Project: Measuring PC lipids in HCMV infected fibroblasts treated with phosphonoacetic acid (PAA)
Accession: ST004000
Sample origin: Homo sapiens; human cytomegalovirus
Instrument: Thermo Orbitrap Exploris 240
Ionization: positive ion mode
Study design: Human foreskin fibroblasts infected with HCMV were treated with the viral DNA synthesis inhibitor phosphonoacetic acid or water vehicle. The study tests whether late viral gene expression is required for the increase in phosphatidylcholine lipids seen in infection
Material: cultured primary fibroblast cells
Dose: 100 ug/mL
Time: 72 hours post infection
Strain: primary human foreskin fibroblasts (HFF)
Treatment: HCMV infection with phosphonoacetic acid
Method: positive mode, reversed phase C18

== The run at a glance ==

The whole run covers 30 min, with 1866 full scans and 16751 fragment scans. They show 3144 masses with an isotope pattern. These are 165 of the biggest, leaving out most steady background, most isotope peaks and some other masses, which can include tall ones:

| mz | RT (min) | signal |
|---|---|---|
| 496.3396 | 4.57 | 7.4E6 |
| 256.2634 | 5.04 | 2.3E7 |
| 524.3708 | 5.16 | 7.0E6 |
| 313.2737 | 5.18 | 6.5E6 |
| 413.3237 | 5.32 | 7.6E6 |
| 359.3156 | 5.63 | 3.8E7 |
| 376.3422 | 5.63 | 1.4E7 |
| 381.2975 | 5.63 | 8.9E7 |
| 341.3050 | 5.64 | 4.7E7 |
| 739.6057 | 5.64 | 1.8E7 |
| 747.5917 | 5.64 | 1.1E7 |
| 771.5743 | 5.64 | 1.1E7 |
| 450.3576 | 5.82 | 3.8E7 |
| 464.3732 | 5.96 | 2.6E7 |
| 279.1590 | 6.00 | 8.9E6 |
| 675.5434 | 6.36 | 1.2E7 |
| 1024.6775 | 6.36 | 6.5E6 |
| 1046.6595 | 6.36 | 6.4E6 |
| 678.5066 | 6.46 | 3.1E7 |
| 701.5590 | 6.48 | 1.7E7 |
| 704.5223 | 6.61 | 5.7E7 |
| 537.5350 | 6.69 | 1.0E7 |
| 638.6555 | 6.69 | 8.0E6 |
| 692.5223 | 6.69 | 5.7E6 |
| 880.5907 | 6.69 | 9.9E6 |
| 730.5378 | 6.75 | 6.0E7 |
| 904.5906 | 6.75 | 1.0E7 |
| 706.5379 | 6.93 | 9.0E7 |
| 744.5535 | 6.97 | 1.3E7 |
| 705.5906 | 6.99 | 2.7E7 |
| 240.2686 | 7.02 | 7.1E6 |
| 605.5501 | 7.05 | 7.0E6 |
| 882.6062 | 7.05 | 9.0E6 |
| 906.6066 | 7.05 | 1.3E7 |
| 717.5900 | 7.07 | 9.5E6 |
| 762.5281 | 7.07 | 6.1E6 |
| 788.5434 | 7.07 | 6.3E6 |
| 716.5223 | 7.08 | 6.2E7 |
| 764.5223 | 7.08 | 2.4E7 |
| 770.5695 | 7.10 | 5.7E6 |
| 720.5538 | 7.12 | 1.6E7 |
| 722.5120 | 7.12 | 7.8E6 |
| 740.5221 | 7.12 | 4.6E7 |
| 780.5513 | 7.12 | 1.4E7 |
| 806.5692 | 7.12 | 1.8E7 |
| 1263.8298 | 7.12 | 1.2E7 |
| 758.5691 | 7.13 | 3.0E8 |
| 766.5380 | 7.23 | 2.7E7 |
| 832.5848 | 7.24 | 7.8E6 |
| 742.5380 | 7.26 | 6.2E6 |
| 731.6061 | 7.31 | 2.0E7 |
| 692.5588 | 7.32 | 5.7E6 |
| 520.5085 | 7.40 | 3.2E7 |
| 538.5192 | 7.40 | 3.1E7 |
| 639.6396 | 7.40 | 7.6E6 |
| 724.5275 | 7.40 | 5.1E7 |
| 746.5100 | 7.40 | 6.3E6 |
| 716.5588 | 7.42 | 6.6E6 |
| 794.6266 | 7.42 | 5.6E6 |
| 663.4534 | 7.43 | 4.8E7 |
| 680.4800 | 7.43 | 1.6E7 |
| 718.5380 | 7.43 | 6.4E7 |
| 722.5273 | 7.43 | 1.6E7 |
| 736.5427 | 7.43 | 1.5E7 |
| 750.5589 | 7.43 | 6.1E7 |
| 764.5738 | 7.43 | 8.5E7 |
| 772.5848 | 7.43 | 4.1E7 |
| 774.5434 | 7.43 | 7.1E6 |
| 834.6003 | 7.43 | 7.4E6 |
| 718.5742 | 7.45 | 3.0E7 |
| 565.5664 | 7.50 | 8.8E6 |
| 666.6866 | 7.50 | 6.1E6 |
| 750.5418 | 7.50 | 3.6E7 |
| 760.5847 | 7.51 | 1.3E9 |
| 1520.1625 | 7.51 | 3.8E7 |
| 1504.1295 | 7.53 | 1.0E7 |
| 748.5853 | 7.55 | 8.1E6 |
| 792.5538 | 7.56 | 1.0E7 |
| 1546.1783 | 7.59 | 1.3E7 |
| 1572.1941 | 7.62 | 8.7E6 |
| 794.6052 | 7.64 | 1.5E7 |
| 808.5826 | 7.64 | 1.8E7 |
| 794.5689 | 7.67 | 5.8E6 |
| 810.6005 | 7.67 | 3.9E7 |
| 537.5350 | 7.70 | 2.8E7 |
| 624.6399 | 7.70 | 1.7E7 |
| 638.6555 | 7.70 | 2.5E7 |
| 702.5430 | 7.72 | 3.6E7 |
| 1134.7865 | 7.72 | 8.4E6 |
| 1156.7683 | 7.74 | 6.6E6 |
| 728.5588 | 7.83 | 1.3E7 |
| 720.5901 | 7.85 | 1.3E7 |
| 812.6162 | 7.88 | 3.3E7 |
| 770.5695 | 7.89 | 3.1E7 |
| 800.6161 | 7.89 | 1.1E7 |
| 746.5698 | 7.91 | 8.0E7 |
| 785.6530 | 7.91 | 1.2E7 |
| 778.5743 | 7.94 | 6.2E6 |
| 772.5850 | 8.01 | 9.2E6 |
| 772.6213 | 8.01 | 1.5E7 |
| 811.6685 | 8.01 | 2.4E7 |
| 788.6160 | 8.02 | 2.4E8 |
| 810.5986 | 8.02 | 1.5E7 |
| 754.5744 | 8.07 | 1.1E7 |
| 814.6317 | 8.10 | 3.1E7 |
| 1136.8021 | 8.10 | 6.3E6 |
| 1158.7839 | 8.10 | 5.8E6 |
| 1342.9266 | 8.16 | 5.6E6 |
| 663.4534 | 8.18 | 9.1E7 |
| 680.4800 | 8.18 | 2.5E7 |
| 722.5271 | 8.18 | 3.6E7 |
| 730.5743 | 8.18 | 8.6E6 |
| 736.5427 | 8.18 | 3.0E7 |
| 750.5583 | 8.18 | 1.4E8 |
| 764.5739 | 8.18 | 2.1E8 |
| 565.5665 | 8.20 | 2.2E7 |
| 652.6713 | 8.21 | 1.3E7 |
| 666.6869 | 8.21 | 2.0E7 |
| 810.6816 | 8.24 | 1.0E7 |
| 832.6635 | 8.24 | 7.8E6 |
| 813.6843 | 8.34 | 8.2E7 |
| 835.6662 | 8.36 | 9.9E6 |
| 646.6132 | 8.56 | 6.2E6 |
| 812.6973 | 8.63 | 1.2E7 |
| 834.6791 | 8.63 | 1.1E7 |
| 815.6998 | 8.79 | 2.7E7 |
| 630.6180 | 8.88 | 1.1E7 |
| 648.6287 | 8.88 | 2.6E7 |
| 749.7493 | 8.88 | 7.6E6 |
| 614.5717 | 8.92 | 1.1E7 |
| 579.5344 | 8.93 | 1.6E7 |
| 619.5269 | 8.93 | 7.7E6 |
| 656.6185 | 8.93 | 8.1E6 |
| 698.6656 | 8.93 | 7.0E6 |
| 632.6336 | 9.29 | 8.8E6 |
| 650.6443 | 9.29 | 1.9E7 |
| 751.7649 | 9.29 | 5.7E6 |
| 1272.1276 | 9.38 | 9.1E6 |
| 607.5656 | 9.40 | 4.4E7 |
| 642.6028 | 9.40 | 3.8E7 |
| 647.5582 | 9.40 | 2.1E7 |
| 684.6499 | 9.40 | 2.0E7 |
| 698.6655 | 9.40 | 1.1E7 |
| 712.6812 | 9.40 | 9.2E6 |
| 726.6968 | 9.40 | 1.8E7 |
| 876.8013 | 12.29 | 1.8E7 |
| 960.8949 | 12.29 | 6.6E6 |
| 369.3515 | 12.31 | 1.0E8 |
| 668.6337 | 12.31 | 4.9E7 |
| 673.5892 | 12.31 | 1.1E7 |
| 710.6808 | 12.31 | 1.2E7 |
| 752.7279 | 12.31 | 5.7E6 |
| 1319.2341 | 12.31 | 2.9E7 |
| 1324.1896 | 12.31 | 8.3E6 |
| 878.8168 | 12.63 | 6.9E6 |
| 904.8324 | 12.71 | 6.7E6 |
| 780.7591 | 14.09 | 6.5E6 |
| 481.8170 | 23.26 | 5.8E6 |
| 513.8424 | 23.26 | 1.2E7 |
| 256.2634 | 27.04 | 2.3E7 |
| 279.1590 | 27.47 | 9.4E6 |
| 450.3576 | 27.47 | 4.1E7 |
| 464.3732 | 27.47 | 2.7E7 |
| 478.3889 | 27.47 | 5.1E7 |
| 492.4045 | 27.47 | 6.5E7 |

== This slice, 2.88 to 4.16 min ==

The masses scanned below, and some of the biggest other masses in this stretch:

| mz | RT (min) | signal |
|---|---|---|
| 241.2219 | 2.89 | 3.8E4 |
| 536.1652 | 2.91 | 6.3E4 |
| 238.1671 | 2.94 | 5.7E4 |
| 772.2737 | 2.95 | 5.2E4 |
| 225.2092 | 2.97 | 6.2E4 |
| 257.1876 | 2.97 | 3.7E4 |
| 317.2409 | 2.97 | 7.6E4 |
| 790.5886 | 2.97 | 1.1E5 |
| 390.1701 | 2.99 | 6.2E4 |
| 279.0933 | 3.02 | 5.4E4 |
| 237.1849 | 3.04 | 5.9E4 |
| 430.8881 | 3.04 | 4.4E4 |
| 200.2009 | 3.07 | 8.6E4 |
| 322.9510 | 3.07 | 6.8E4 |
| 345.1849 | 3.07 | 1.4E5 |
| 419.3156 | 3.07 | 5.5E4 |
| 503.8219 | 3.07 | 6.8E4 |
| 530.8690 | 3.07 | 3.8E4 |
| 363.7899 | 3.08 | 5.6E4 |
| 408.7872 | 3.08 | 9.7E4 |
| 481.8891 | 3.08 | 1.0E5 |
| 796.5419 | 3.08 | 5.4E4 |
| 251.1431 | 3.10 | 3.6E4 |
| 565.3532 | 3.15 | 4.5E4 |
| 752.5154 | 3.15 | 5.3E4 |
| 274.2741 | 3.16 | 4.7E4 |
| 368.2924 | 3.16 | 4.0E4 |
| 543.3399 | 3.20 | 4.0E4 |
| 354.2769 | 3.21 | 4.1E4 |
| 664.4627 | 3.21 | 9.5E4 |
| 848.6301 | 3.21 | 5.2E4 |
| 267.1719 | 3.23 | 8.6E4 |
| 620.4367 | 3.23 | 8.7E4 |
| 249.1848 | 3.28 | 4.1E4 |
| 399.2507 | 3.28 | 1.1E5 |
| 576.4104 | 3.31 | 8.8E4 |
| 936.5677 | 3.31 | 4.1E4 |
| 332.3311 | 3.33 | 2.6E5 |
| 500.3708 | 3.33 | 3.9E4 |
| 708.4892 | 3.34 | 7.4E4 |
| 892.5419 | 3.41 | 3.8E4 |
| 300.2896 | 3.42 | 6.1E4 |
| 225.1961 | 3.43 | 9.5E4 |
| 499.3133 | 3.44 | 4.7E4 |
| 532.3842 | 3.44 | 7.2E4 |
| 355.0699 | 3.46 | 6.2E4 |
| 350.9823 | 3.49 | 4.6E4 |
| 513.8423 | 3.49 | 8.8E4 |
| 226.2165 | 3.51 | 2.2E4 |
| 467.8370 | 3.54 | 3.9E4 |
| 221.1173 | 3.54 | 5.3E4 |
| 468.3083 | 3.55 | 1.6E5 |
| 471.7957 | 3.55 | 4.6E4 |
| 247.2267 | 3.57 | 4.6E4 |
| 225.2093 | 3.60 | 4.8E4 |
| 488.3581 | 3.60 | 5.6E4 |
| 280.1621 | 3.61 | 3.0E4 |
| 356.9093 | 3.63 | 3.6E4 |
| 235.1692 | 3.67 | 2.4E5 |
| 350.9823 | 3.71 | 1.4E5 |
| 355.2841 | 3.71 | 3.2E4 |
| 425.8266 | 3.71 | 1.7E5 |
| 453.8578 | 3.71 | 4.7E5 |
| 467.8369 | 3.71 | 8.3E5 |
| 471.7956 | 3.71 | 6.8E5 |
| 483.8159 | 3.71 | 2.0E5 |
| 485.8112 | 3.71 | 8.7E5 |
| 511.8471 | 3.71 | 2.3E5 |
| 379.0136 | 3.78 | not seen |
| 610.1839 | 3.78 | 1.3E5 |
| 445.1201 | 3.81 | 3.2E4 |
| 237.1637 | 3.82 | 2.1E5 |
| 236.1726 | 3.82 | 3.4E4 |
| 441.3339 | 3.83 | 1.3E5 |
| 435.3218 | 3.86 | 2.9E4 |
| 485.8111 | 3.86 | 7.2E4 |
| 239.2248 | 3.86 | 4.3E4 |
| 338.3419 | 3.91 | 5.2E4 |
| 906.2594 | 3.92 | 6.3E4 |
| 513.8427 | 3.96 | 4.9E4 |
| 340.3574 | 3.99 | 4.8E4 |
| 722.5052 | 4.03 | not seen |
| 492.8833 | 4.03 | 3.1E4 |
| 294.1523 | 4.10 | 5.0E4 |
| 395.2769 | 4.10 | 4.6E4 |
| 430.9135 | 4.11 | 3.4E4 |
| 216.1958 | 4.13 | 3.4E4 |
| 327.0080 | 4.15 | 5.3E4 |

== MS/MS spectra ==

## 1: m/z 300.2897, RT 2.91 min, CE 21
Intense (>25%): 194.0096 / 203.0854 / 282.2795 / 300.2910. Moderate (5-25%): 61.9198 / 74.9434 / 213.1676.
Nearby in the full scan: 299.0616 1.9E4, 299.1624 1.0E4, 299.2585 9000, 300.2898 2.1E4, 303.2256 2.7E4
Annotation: Ion C18H38NO2+, likely [M+H]+ of C18H37NO2; structure open. Some main peaks are unassigned, so the spectrum may be mixed.

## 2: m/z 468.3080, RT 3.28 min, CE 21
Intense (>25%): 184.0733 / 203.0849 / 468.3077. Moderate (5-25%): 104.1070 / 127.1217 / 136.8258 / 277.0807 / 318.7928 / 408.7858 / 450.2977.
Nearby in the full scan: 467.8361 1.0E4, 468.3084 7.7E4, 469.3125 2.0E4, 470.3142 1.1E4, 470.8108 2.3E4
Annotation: LPC 14:0, C22H46NO7P, [M+H]+; lysophosphatidylcholine by its class-specific fragments.
Peak formulas, by exact mass: 104.1070 = C5H14NO+ | 184.0733 = C5H15NO4P+ | 450.2977 = C22H45NO6P+ (loss of H2O) | 468.3077 = C22H47NO7P+ precursor

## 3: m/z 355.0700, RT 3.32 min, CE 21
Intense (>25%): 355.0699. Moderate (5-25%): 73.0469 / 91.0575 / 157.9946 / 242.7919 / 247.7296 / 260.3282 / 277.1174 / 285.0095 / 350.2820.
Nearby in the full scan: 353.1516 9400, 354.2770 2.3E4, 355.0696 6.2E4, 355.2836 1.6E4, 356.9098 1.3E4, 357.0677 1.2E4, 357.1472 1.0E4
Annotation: Reads as siloxane background ion. A better scan would help confirm this.

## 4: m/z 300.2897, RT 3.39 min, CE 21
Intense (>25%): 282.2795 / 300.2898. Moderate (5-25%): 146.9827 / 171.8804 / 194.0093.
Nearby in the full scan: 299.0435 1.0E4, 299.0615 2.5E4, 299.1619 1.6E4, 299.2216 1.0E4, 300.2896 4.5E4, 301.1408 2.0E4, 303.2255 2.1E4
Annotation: Tentatively the lipid SPB 18:1;O2 (C18H37NO2, [M+H]+).
Peak formulas, by exact mass: 282.2795 = C18H36NO+ (loss of H2O) | 300.2898 = C18H38NO2+ precursor

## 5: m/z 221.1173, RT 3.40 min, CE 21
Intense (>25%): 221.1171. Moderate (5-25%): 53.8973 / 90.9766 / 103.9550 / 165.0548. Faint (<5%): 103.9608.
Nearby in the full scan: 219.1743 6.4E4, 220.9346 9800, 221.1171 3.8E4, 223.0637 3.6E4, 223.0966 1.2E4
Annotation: Composition C13H17O3+; not identified further. A better scan would help confirm this.

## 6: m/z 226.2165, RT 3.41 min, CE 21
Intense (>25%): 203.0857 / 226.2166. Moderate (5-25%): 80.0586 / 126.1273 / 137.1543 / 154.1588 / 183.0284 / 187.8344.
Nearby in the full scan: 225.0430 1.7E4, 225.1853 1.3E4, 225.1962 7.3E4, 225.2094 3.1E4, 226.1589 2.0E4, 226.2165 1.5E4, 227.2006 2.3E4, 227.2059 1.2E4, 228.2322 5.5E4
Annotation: Tentative composition C14H28NO+. A better scan would help confirm this. The spectrum may be mixed.

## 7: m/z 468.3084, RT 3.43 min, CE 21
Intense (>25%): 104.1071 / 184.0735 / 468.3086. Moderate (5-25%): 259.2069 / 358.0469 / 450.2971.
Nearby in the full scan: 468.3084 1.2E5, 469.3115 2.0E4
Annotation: lysophosphatidylcholine; LPC 14:0; C22H46NO7P; [M+H]+.
Peak formulas, by exact mass: 104.1071 = C5H14NO+ | 184.0735 = C5H15NO4P+ | 450.2971 = C22H45NO6P+ (loss of H2O) | 468.3086 = C22H47NO7P+ precursor

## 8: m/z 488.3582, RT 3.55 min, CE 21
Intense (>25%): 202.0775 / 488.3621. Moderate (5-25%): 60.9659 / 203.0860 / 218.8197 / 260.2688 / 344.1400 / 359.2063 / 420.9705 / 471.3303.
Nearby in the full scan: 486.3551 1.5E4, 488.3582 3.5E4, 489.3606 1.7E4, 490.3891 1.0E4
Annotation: Tentative composition C26H50NO7+. A better scan would help confirm this.

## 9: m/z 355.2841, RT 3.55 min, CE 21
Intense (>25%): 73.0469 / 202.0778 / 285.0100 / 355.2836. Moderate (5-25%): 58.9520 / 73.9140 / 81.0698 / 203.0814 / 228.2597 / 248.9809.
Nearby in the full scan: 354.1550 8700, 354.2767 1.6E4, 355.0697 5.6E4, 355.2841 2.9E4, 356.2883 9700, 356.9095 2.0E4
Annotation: Reads as siloxane background ion. A better scan would help confirm this. The spectrum may be mixed.

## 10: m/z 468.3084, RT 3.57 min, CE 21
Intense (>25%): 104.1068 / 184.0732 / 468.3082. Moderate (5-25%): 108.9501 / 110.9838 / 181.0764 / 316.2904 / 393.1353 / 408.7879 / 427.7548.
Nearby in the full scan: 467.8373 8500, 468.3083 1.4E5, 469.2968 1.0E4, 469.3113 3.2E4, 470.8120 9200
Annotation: LPC 14:0, C22H46NO7P, [M+H]+; lysophosphatidylcholine by its class-specific fragments. The spectrum gives chain length, not branching or attachment site.
Peak formulas, by exact mass: 104.1068 = C5H14NO+ | 110.9838 = CH4O4P+ | 184.0732 = C5H15NO4P+ | 468.3082 = C22H47NO7P+ precursor

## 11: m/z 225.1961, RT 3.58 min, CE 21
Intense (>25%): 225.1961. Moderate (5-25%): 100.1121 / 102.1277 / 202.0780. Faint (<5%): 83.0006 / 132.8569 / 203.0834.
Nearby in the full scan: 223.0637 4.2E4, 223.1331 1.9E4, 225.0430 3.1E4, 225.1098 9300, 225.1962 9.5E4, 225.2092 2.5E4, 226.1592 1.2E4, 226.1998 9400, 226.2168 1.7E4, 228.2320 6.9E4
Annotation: Tentative composition C13H25N2O+.

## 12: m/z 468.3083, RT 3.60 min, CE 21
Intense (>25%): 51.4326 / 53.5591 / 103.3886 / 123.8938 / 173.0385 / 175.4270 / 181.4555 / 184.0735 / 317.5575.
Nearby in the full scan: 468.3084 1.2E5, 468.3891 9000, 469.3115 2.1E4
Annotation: Composition C22H47NO7P+; not identified further. Some main peaks are unassigned, so the spectrum may be mixed.

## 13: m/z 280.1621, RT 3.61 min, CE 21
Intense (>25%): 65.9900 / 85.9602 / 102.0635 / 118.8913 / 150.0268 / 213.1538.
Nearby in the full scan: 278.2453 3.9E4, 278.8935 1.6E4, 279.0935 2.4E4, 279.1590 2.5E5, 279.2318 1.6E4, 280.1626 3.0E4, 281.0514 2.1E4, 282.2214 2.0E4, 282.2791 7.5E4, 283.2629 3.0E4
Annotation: Composition C16H23O4+; not identified further. What was isolated is the M+1 isotope of that ion.

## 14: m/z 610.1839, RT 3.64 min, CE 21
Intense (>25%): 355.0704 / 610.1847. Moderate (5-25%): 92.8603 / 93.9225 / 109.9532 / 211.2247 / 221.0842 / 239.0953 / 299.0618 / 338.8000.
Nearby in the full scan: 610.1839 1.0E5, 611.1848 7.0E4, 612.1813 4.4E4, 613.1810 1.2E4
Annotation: Reads as siloxane background ion. A better scan would help confirm this.

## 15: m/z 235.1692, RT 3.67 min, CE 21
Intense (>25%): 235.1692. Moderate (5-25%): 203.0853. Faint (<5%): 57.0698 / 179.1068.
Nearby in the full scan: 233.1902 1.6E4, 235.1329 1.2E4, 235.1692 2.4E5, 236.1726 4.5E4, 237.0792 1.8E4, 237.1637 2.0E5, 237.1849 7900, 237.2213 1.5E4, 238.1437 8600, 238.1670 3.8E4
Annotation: Ion C15H23O2+, likely [M+H]+ of C15H22O2; structure open.

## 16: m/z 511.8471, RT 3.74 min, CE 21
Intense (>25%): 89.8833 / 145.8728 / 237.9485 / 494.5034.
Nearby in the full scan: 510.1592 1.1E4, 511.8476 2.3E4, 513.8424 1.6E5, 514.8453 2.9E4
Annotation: Reads as inorganic or metal-containing ion.

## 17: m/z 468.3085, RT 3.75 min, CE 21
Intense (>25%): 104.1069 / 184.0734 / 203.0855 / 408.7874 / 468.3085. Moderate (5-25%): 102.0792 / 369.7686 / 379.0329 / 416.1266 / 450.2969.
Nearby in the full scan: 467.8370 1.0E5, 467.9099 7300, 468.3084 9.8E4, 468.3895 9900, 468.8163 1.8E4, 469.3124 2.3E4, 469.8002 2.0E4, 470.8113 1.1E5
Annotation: Composition C22H47NO7P+; not identified further. The spectrum may be mixed.

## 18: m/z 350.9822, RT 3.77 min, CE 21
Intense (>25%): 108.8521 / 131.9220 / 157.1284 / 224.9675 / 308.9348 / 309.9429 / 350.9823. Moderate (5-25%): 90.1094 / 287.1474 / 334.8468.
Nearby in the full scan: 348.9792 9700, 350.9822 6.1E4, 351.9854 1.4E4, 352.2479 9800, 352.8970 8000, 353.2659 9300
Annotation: Reads as inorganic or metal-containing ion.

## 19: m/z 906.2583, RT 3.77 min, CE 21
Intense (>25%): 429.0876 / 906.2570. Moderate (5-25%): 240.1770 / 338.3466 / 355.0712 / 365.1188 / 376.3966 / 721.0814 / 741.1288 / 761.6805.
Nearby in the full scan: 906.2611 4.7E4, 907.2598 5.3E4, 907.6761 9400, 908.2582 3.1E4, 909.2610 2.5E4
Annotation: Reads as siloxane background ion. A better scan would help confirm this.

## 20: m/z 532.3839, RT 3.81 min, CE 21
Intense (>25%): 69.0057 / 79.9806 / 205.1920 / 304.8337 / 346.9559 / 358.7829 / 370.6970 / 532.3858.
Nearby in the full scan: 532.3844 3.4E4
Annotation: Composition C28H54NO8+; not identified further. A better scan would help confirm this. Some main peaks are unassigned, so the spectrum may be mixed.

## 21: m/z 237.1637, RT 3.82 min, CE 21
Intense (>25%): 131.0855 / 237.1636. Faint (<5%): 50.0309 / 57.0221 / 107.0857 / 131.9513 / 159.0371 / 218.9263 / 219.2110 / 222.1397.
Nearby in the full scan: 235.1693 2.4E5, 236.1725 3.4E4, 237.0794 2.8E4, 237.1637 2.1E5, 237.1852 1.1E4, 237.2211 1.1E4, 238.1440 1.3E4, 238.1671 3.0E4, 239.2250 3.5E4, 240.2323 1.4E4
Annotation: Composition C18H21+; not identified further.
Candidates, with the chance of each: 1,1-bis(3,5-dimethylphenyl)ethanol, Cc1cc(C)cc(C(C)(O)c2cc(C)cc(C)c2)c1 as [M+H-H2O]+: 0.08 | 4-[1-(3,4-dimethylphenyl)ethenyl]-1,2-dimethylbenzene, C=C(c1ccc(C)c(C)c1)c1ccc(C)c(C)c1 as [M+H]+: 0.05 | 1-[1-(3,5-dimethylphenyl)ethenyl]-3,5-dimethylbenzene, C=C(c1cc(C)cc(C)c1)c1cc(C)cc(C)c1 as [M+H]+: 0.04 | 1,1-bis(2,5-dimethylphenyl)ethanol, Cc1ccc(C)c(C(C)(O)c2cc(C)ccc2C)c1 as [M+H-H2O]+: 0.03 | none of these: 0.80
Peak formulas, by exact mass: 107.0857 = C8H11+ | 131.0855 = C10H11+ | 237.1636 = C18H21+ precursor

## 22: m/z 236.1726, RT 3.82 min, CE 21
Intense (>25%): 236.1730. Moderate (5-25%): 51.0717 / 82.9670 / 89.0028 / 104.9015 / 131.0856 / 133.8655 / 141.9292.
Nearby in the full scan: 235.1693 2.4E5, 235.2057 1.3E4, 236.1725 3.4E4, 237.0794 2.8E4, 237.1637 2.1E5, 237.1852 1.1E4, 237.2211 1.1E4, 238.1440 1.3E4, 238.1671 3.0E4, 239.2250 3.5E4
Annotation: Tentative composition C15H23O2+. What was isolated is the M+1 isotope of that ion.

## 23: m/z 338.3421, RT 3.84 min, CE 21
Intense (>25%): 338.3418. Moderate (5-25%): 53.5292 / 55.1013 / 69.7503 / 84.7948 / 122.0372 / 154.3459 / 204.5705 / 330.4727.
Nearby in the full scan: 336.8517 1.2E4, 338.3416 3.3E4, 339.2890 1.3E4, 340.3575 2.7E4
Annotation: Tentative composition C22H44NO+. A better scan would help confirm this.

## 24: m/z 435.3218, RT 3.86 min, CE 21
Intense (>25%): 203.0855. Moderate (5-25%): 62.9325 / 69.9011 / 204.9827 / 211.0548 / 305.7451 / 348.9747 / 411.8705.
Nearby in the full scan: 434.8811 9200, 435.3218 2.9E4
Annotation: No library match. Tentative formulas, best first: C25H43N2O4+ 0.33.

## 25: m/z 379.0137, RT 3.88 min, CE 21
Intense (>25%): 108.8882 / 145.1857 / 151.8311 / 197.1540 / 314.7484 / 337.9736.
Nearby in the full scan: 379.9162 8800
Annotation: Reads as inorganic or metal-containing ion.

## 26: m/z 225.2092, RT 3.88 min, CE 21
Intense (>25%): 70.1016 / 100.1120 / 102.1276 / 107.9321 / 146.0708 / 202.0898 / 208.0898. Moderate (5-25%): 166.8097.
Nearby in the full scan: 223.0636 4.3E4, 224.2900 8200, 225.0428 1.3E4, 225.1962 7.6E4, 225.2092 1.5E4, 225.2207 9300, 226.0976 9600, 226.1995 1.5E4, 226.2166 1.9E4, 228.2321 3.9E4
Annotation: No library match. No formula scored well. The spectrum may be mixed.

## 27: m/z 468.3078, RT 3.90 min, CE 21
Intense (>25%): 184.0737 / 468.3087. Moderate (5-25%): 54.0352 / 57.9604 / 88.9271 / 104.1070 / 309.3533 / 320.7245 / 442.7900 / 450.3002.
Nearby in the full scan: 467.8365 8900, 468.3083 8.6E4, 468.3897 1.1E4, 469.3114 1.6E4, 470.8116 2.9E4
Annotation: LPC 14:0, C22H46NO7P, [M+H]+; lysophosphatidylcholine by its class-specific fragments.
Peak formulas, by exact mass: 104.1070 = C5H14NO+ | 184.0737 = C5H15NO4P+ | 468.3087 = C22H47NO7P+ precursor

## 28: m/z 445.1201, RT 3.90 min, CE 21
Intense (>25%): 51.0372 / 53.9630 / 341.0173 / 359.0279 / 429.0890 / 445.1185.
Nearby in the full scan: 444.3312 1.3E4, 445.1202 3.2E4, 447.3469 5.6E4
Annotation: Reads as siloxane background ion. A better scan would help confirm this.

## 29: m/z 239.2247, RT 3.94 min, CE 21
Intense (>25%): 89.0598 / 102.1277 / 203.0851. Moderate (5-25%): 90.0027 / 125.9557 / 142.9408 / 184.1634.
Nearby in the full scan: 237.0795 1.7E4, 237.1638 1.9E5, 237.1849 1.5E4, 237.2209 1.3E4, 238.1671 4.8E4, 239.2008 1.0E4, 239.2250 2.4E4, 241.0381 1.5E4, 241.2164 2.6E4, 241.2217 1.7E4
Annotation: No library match. No formula scored well.

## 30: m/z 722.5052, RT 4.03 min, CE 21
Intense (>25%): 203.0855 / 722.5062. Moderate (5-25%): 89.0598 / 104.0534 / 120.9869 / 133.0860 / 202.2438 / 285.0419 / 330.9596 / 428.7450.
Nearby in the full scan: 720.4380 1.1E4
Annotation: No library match. No formula scored well.

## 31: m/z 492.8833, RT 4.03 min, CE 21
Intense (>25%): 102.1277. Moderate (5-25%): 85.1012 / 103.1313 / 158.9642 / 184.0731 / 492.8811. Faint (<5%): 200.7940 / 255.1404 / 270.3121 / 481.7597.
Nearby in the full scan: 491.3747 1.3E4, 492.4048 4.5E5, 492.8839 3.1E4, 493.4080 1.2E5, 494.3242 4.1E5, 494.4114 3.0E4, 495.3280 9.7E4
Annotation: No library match. No formula scored well. The spectrum may be mixed.

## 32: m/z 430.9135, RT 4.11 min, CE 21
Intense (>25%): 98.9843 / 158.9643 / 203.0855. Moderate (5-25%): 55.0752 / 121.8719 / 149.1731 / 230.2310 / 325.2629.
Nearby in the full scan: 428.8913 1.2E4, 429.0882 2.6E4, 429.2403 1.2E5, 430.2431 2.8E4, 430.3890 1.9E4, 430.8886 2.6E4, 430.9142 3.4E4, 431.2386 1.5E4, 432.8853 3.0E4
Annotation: Reads as salt cluster ion. A better scan would help confirm this. The spectrum may be mixed.

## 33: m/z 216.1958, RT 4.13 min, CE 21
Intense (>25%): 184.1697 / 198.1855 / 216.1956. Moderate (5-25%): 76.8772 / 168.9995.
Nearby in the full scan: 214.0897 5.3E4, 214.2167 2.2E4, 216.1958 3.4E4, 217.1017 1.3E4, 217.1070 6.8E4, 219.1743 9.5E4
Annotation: Composition C12H26NO2+; not identified further.
Peak formulas, by exact mass: 184.1697 = C11H22NO+ (loss of CH4O) | 198.1855 = C12H24NO+ (loss of H2O) | 216.1956 = C12H26NO2+ precursor

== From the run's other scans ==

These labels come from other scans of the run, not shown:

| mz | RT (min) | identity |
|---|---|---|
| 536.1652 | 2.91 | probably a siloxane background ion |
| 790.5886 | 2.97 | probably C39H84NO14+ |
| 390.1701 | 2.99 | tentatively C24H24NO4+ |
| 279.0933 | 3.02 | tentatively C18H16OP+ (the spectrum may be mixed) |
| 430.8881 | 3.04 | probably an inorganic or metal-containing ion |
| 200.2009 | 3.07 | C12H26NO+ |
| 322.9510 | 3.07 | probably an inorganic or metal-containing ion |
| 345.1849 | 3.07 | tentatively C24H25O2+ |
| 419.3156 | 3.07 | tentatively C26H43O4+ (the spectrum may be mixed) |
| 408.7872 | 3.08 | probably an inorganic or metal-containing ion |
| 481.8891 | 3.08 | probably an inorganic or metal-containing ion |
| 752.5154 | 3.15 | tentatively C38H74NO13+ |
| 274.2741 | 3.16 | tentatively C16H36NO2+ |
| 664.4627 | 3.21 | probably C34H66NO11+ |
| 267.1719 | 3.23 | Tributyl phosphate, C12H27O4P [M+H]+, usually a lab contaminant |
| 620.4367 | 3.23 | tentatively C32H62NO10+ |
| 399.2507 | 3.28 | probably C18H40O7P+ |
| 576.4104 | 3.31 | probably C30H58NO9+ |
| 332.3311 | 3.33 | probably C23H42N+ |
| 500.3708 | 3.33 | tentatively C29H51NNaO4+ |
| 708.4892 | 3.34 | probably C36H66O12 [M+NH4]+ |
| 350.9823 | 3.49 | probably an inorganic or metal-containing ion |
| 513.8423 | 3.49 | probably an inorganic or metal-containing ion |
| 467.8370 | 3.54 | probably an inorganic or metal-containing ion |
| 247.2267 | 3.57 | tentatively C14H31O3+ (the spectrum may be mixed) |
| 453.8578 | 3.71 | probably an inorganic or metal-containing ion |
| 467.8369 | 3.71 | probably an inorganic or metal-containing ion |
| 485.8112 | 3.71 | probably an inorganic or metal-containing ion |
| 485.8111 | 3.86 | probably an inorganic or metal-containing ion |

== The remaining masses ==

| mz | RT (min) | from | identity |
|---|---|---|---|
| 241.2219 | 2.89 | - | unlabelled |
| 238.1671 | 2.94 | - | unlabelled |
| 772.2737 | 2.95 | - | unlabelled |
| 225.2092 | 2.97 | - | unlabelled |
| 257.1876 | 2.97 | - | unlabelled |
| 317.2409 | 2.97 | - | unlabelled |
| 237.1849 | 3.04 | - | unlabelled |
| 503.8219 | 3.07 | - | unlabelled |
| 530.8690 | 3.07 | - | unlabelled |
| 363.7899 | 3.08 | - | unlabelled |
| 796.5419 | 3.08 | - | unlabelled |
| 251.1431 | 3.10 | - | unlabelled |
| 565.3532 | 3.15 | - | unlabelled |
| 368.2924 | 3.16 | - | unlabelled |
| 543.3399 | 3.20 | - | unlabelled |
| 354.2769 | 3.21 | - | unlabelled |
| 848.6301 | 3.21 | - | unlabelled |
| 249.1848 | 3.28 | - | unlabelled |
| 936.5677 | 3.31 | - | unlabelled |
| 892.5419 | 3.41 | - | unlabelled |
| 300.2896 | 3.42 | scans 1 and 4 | tentatively SPB 18:1;O2, C18H37NO2 [M+H]+ |
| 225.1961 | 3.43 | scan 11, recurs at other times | tentatively C13H25N2O+ (perhaps background, or a peak's tail) |
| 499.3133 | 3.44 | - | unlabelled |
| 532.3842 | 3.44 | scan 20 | probably C28H54NO8+ (the spectrum may be mixed) |
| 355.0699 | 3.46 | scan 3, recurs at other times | probably a siloxane background ion (perhaps background, or a peak's tail) |
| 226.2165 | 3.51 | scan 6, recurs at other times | tentatively C14H28NO+ (the spectrum may be mixed) (perhaps background, or a peak's tail) |
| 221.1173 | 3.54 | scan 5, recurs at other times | probably C13H17O3+ (perhaps background, or a peak's tail) |
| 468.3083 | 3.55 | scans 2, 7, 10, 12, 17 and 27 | LPC 14:0, C22H46NO7P [M+H]+ |
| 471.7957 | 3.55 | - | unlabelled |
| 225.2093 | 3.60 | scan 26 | unlabelled |
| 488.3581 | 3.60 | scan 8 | tentatively C26H50NO7+ |
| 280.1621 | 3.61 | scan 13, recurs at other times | perhaps an isotope peak of C16H23O4+ (perhaps background, or a peak's tail) |
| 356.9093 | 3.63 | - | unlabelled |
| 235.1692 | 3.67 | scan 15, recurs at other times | probably C15H22O2 [M+H]+ (perhaps background, or a peak's tail) |
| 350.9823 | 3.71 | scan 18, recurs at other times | probably an inorganic or metal-containing ion (perhaps background, or a peak's tail) |
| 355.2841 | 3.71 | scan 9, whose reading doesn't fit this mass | unlabelled |
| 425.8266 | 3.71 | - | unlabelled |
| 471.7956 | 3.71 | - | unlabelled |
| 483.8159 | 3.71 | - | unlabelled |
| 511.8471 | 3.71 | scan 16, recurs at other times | probably an inorganic or metal-containing ion (perhaps background, or a peak's tail) |
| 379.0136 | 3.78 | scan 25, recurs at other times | probably an inorganic or metal-containing ion (not in the survey scan, so doubtful) (perhaps background, or a peak's tail) |
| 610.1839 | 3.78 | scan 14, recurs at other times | probably a siloxane background ion (perhaps background, or a peak's tail) |
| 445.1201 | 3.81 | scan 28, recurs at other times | probably a siloxane background ion (perhaps background, or a peak's tail) |
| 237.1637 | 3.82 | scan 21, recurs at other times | C18H21+ (perhaps background, or a peak's tail) |
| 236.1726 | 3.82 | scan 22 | perhaps an isotope peak of C15H23O2+ |
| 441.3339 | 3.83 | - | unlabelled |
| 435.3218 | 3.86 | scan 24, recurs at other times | unlabelled (perhaps background, or a peak's tail) |
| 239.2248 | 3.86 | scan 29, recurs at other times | unlabelled (perhaps background, or a peak's tail) |
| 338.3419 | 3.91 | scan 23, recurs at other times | tentatively C22H44NO+ (perhaps background, or a peak's tail) |
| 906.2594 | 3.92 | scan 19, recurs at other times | probably a siloxane background ion (perhaps background, or a peak's tail) |
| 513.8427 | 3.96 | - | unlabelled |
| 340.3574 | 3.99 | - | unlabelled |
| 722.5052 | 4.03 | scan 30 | unlabelled |
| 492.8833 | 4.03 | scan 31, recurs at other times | unlabelled (perhaps background, or a peak's tail) |
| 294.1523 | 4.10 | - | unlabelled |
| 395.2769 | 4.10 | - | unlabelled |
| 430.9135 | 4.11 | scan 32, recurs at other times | probably a salt cluster ion (perhaps background, or a peak's tail) |
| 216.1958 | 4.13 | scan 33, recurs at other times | C12H26NO2+ (perhaps background, or a peak's tail) |
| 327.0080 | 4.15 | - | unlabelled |